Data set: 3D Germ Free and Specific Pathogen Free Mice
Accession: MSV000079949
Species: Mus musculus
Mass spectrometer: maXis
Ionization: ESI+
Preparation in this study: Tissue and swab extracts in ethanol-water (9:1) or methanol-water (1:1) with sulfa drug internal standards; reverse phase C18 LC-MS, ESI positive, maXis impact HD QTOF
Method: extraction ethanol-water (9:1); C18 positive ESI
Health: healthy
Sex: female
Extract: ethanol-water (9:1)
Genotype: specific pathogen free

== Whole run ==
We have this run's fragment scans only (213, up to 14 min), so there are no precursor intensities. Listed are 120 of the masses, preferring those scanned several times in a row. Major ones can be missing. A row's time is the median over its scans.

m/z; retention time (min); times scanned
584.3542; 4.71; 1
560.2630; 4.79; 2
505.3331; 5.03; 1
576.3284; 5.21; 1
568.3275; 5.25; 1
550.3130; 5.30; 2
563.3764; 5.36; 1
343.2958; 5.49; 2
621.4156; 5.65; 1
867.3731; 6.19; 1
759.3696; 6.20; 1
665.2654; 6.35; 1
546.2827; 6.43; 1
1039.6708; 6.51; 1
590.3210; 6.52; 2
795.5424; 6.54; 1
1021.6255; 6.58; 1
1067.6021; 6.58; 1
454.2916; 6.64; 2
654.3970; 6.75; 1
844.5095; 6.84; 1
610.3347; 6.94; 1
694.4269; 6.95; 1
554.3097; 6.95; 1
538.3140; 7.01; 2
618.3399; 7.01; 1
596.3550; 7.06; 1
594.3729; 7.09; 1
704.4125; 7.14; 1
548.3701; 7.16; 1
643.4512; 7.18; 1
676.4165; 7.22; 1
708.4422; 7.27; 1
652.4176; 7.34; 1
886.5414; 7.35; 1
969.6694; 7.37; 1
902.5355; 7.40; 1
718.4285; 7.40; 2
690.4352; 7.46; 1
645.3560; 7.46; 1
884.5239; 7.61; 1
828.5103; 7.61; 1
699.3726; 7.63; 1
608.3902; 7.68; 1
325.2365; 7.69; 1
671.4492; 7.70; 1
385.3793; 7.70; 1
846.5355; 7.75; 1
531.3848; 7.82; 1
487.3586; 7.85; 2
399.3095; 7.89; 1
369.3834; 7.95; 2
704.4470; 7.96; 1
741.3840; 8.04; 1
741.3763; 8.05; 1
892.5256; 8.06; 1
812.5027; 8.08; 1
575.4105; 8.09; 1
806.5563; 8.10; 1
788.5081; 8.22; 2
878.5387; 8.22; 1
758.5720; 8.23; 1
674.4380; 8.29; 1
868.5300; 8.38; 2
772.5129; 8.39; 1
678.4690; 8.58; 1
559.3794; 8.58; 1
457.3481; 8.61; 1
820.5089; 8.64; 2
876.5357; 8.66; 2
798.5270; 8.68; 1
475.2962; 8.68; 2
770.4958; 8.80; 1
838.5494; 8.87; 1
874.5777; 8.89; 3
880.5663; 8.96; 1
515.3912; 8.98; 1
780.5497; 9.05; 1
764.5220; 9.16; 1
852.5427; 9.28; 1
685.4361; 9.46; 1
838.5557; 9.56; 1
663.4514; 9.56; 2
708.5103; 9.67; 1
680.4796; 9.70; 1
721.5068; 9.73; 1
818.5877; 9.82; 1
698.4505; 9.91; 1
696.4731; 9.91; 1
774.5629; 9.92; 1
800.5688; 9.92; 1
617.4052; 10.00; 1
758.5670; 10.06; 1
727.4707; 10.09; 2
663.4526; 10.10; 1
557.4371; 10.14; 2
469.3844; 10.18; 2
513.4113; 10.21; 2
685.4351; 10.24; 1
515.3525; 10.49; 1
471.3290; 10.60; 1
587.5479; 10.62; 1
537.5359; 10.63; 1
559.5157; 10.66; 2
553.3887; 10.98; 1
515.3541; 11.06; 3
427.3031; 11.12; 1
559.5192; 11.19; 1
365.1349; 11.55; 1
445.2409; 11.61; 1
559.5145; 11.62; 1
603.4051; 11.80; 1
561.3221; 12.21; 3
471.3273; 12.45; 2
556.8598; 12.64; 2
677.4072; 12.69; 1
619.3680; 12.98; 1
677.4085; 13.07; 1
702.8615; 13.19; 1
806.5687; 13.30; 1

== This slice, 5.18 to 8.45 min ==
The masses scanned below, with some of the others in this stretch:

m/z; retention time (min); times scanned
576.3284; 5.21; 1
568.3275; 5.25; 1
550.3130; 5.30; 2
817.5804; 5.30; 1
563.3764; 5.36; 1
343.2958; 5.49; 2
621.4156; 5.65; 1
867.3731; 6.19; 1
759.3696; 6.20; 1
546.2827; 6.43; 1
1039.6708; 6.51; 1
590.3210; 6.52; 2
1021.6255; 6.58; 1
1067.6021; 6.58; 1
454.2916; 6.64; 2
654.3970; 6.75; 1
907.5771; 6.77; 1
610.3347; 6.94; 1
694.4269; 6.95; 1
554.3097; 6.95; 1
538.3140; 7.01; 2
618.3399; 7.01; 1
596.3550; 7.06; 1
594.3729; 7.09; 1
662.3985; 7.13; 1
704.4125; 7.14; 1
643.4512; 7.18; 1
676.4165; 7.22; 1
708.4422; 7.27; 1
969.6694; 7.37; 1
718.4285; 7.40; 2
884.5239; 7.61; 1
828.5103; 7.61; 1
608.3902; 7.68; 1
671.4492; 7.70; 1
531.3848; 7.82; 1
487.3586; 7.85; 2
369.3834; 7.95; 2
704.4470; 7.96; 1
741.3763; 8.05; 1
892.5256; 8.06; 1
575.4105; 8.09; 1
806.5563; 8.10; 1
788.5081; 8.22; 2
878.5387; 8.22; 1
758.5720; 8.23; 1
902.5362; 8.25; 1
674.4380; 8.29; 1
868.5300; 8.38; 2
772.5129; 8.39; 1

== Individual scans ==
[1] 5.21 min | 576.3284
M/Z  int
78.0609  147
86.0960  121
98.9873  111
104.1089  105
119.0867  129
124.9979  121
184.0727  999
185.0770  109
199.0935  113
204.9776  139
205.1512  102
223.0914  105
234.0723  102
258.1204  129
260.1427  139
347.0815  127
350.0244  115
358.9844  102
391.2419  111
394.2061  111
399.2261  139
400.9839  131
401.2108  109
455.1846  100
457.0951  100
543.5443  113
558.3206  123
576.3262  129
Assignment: Ion formula probably C28H51NO9P+.

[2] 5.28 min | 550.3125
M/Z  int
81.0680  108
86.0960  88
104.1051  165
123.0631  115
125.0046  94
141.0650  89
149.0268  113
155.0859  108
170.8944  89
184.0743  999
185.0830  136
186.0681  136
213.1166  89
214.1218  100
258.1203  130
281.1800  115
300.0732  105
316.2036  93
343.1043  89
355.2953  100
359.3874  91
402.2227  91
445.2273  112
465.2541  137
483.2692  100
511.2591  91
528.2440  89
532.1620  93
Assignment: Ion formula probably C26H49NO9P+. This scan alone may not settle the call. Confidence 0.76.
Assigned peaks: 86.0960 C5H12N+; 155.0859 C12H11+; 185.0830 C12H11NO+•; 214.1218 C14H16NO+; 316.2036 C16H31NO3P+; 402.2227 C16H37NO8P+; 483.2692 C22H44O9P+ (C4H5N lost)

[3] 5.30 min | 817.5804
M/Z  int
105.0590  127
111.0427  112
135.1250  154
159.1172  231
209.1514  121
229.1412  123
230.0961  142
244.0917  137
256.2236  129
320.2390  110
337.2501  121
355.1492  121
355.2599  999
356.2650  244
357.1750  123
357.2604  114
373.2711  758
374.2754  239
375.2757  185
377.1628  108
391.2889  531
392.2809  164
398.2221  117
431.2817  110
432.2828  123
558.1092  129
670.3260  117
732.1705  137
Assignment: Ion formula C48H81O10+; adduct and structure open.

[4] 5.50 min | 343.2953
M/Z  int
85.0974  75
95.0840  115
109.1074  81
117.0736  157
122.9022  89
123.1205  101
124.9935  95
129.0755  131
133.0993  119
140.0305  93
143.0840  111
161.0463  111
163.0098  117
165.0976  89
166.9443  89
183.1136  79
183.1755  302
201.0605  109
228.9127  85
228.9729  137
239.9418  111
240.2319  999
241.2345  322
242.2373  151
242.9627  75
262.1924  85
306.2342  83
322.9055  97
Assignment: Ion formula C19H39N2O3+; adduct and structure open.

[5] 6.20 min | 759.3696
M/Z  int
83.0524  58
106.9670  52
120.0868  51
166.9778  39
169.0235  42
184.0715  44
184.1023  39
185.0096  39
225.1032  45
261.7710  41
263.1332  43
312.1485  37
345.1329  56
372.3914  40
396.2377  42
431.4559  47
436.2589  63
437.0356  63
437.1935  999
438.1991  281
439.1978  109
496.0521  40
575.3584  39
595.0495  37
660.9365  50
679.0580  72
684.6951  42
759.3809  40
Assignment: Not annotated.

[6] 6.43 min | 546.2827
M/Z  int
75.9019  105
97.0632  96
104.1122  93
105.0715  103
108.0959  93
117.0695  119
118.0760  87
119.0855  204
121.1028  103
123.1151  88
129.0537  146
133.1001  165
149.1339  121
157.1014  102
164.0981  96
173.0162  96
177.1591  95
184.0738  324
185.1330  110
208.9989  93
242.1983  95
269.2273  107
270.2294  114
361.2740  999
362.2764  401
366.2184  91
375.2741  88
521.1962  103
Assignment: Ion formula probably C26H45NO9P+. This scan alone may not settle the call. Confidence 0.78.
Assigned peaks: 117.0695 C9H9+; 119.0855 C9H11+; 129.0537 C6H9O3+; 157.1014 C12H13+; 185.1330 C14H17+; 208.9989 C9H6O4P+; 269.2273 C20H29+; 361.2740 C23H37O3+; 366.2184 C20H33NO3P+; 375.2741 C20H39O6+

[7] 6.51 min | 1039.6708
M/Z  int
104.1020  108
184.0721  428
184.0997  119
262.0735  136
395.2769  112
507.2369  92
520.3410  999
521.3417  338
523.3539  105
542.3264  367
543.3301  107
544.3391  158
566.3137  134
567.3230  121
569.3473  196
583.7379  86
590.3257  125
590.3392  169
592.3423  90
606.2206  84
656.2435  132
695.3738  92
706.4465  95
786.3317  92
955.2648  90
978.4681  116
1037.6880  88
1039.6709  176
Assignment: Ion formula probably C52H101N2O14P2+. This ion alone may not settle the call. Much of the strong signal is not assigned to this ion.

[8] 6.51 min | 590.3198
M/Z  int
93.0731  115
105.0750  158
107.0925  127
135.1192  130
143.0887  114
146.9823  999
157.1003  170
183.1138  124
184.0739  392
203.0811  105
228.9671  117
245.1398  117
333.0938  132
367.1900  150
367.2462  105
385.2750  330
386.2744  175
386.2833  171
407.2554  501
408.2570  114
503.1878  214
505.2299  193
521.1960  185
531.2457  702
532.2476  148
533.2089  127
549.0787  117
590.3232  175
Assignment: Likely the lipid LPC 22:6 (C30H50NO7P, [M+Na]+). Confidence 0.74.
Assigned peaks: 146.9823 C2H5NaO4P+; 157.1003 C12H13+; 203.0811 C7H17NaO3P+; 385.2750 C25H37O3+; 505.2299 C25H39NaO7P+ (C5H11N lost); 531.2457 C27H41NaO7P+ (C3H9N lost); 590.3232 C30H50NNaO7P+ (precursor)

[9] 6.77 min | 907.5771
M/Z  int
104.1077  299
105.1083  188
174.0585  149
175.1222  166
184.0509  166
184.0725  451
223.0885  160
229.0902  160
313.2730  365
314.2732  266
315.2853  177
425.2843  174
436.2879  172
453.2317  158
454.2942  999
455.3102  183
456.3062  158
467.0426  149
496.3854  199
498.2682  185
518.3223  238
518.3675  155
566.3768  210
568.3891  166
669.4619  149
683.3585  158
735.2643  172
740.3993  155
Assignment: Ion formula probably C42H89N2O14P2+. This scan alone may not settle the call. Confidence 0.82.
Assigned peaks: 104.1077 C5H14NO+; 175.1222 C11H15N2+; 184.0509 C12H8O2+•; 313.2730 C19H37O3+; 455.3102 C24H43N2O6+; 518.3675 C27H52NO8+; 568.3891 C28H60NO6P2+; 669.4619 C34H71O8P2+

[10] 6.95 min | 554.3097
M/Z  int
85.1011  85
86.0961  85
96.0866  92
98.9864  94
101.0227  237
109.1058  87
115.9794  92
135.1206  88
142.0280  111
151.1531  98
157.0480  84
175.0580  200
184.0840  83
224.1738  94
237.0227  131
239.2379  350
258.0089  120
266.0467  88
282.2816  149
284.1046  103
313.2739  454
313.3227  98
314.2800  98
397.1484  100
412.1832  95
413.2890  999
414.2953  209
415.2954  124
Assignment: Tentatively the lipid PE 20:1;O2 (C25H48NO10P, [M+H]+). Confidence 0.64.
Assigned peaks: 85.1011 C6H13+; 86.0961 C5H12N+; 101.0227 C4H5O3+; 239.2379 C16H31O+; 284.1046 C13H19NO4P+; 313.2739 C19H37O3+; 413.2890 C23H41O6+

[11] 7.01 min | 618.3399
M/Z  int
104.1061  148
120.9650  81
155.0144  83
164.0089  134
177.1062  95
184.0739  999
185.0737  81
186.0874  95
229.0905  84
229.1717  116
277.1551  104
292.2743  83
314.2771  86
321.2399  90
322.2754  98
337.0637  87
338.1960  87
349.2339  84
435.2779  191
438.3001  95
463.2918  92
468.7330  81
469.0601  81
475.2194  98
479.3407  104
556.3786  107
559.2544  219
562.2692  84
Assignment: Tentatively the lipid PC 22:4;O2 (C30H52NO10P, [M+H]+). Confidence 0.57.
Assigned peaks: 104.1061 C5H14NO+; 277.1551 C13H26O4P+; 322.2754 C20H36NO2+; 338.1960 C18H28NO5+; 435.2779 C28H37NO3+•

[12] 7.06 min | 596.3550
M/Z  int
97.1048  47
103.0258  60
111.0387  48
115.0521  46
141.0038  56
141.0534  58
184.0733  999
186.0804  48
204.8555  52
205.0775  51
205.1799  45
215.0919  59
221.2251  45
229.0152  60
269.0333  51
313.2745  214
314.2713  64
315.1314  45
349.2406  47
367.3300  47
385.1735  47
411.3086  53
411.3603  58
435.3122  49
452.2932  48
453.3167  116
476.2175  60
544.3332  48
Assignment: Ion formula probably C28H55NO10P+. Confidence 0.57.
Assigned peaks: 205.1799 C11H25O3+; 215.0919 C10H15O5+; 221.2251 C16H29+; 313.2745 C19H37O3+; 411.3086 C24H43O5+; 435.3122 C26H43O5+; 452.2932 C25H43NO4P+

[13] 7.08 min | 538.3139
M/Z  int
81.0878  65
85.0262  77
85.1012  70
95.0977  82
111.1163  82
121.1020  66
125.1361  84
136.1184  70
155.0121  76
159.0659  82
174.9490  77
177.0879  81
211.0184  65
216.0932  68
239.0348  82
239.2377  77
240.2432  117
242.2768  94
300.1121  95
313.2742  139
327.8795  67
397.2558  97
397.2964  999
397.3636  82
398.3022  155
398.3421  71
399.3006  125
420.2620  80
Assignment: Ion formula probably C25H49NO9P+. Confidence 0.81.
Assigned peaks: 85.1012 C6H13+; 111.1163 C8H15+; 121.1020 C9H13+; 159.0659 C7H11O4+; 239.2377 C16H31O+; 313.2742 C19H37O3+; 397.2964 C23H41O5+; 399.3006 C23H44O3P+

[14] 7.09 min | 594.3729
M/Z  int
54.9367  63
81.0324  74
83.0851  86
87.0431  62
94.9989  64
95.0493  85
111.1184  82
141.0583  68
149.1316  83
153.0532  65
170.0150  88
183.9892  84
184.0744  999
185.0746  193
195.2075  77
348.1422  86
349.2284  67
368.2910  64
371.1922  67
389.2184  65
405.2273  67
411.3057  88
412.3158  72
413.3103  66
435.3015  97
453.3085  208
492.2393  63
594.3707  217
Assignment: Ion formula probably C29H57NO9P+. This scan alone may not settle the call. Confidence 0.77.
Assigned peaks: 83.0851 C6H11+; 87.0431 C4H7O2+; 95.0493 C6H7O+; 149.1316 C11H17+; 348.1422 C11H27NO9P+; 368.2910 C18H43NO4P+; 435.3015 C26H44O3P+; 594.3707 C29H57NO9P+ (precursor)

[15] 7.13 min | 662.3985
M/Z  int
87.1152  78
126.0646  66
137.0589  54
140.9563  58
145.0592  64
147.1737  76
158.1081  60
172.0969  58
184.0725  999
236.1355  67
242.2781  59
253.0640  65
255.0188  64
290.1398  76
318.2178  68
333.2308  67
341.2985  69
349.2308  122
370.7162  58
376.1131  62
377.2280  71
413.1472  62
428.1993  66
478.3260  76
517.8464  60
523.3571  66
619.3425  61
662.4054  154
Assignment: Ion formula probably C33H61NO10P+. This scan alone may not settle the call. Confidence 0.68.
Assigned peaks: 137.0589 C8H9O2+; 172.0969 C8H14NO3+; 290.1398 C16H20NO4+; 318.2178 C16H33NO3P+; 523.3571 C30H52O5P+; 662.4054 C33H61NO10P+ (precursor)

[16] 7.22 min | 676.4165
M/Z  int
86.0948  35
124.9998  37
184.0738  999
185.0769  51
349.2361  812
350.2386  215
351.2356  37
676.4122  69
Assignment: Tentatively the lipid PS 28:2 (C34H62NO10P, [M+H]+). This scan alone may not settle the call. Confidence 0.68.
Assigned peaks: 349.2361 C21H33O4+; 676.4122 C34H63NO10P+ (precursor)

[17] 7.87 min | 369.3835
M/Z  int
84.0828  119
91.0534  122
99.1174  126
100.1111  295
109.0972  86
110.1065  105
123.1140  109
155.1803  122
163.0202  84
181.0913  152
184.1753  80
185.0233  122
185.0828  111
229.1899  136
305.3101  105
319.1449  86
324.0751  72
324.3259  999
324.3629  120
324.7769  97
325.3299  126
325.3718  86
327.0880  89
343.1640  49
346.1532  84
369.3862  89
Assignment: Ion formula probably C23H49N2O+. Confidence 0.85.
Assigned peaks: 91.0534 C7H7+; 99.1174 C7H15+; 100.1111 C6H14N+; 155.1803 C11H23+; 324.3259 C21H42NO+ (C2H7N lost); 324.3629 C22H46N+ (CH3NO lost); 369.3862 C23H49N2O+ (precursor)
Structure candidates for C23H48N2O [M+H]+, most likely first: Stearamidopropyl dimethylamine, CCCCCCCCCCCCCCCCCC(=O)NCCCN(C)C 0.31; N-[3-(dimethylamino)propyl]-16-methylheptadecanamide, CC(C)CCCCCCCCCCCCCCC(=O)NCCCN(C)C 0.09; not listed 0.60

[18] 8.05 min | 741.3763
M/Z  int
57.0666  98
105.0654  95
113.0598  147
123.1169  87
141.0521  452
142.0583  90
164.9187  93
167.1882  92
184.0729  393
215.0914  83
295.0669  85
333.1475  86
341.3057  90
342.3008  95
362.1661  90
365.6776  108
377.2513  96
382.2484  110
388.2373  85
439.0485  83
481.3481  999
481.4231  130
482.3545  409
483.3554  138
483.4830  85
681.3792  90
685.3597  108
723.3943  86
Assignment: By mass alone: 123.1169 C9H15+, 105.0654 C3H9N2O2+.

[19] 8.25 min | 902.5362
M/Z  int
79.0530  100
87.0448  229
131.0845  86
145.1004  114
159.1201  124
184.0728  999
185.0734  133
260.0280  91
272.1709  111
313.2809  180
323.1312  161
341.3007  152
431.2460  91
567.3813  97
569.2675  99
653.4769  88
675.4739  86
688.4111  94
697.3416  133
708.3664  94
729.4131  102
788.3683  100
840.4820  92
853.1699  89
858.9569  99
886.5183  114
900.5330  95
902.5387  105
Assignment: By mass alone: 145.1004 C11H13+, 87.0448 C4H7O2+.

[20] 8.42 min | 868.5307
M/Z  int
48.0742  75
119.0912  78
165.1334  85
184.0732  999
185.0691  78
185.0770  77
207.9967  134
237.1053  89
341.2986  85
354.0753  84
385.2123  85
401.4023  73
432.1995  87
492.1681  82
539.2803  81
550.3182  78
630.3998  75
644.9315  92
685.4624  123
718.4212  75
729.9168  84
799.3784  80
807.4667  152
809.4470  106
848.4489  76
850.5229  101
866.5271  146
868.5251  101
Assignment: Ion formula probably C46H79NO12P+. Confidence 0.81.
Assigned peaks: 385.2123 C20H34O5P+; 807.4667 C43H70NO11P+•; 850.5229 C46H77NO11P+ (H2O lost); 868.5251 C46H79NO12P+ (precursor)
Structure candidates for C46H78NO12P [M+H]+, most likely first: CCC=CCC=CCC=CCC=CCCCCC(=O)OCC(COP(=O)([O-])OCC[N+](C)(C)C)OC(=O)CCCC=CCC1C(O)CC(O)OC1C=CC(O)CCCCC 0.13; CCC=CCC=CCC=CCC=CCCCCC(=O)OC(COC(=O)CCCC=CCC1C(O)CC(O)OC1C=CC(O)CCCCC)COP(=O)([O-])OCC[N+](C)(C)C 0.13; CCCCCC(O)C=CC=CC=CC=CC(O)C(O)CCCC(=O)OC(COC(=O)CCCCCCCCc1oc(CCC)c(C)c1C)COP(=O)([O-])OCC[N+](C)(C)C 0.06; CCCCCC(O)C=CC=CC=CC=CC(O)C(O)CCCC(=O)OCC(COP(=O)([O-])OCC[N+](C)(C)C)OC(=O)CCCCCCCCc1oc(CCC)c(C)c1C 0.04; CCC=CCC=CCC=CCC=CCCCCC(=O)OCC(COP(=O)([O-])OCC[N+](C)(C)C)OC(=O)CCCCC(=O)CC1C(O)CC(O)C1C=CC(O)CCCCC 0.04; not listed 0.60

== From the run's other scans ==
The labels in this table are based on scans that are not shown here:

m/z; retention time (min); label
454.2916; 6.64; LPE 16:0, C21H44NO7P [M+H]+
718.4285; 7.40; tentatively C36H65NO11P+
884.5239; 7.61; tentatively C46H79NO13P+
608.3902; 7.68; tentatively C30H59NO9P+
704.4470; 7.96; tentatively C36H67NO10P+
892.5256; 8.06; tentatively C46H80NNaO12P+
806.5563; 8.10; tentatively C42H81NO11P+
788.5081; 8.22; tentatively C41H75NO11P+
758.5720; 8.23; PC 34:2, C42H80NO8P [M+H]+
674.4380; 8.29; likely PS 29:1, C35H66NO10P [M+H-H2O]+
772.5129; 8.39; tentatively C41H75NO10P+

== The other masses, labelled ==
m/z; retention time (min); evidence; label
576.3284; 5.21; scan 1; tentatively C28H51NO9P+
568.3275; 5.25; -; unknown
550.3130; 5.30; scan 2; tentatively C26H49NO9P+
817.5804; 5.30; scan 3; probably C48H81O10+
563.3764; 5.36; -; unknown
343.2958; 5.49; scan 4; probably C19H39N2O3+
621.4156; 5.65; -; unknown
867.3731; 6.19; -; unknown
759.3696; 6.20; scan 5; unknown
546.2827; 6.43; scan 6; tentatively C26H45NO9P+
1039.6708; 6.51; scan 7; tentatively C52H101N2O14P2+ (the spectrum may be mixed)
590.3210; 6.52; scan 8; likely LPC 22:6, C30H50NO7P [M+Na]+
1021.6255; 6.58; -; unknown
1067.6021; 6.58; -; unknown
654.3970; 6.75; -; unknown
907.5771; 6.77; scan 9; tentatively C42H89N2O14P2+
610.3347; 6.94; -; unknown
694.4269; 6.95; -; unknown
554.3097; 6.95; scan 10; tentatively PE 20:1;O2, C25H48NO10P [M+H]+
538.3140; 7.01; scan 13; tentatively C25H49NO9P+
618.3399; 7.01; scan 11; tentatively PC 22:4;O2, C30H52NO10P [M+H]+
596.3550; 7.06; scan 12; tentatively C28H55NO10P+
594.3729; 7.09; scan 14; tentatively C29H57NO9P+
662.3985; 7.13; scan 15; tentatively C33H61NO10P+
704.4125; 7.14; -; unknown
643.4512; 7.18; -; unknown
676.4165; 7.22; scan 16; tentatively PS 28:2, C34H62NO10P [M+H]+
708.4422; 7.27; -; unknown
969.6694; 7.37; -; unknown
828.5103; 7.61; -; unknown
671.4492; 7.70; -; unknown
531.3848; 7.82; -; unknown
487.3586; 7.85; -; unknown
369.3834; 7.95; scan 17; tentatively C23H49N2O+
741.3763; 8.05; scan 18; unknown
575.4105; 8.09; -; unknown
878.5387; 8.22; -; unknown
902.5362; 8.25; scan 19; unknown
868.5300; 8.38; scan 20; tentatively C46H79NO12P+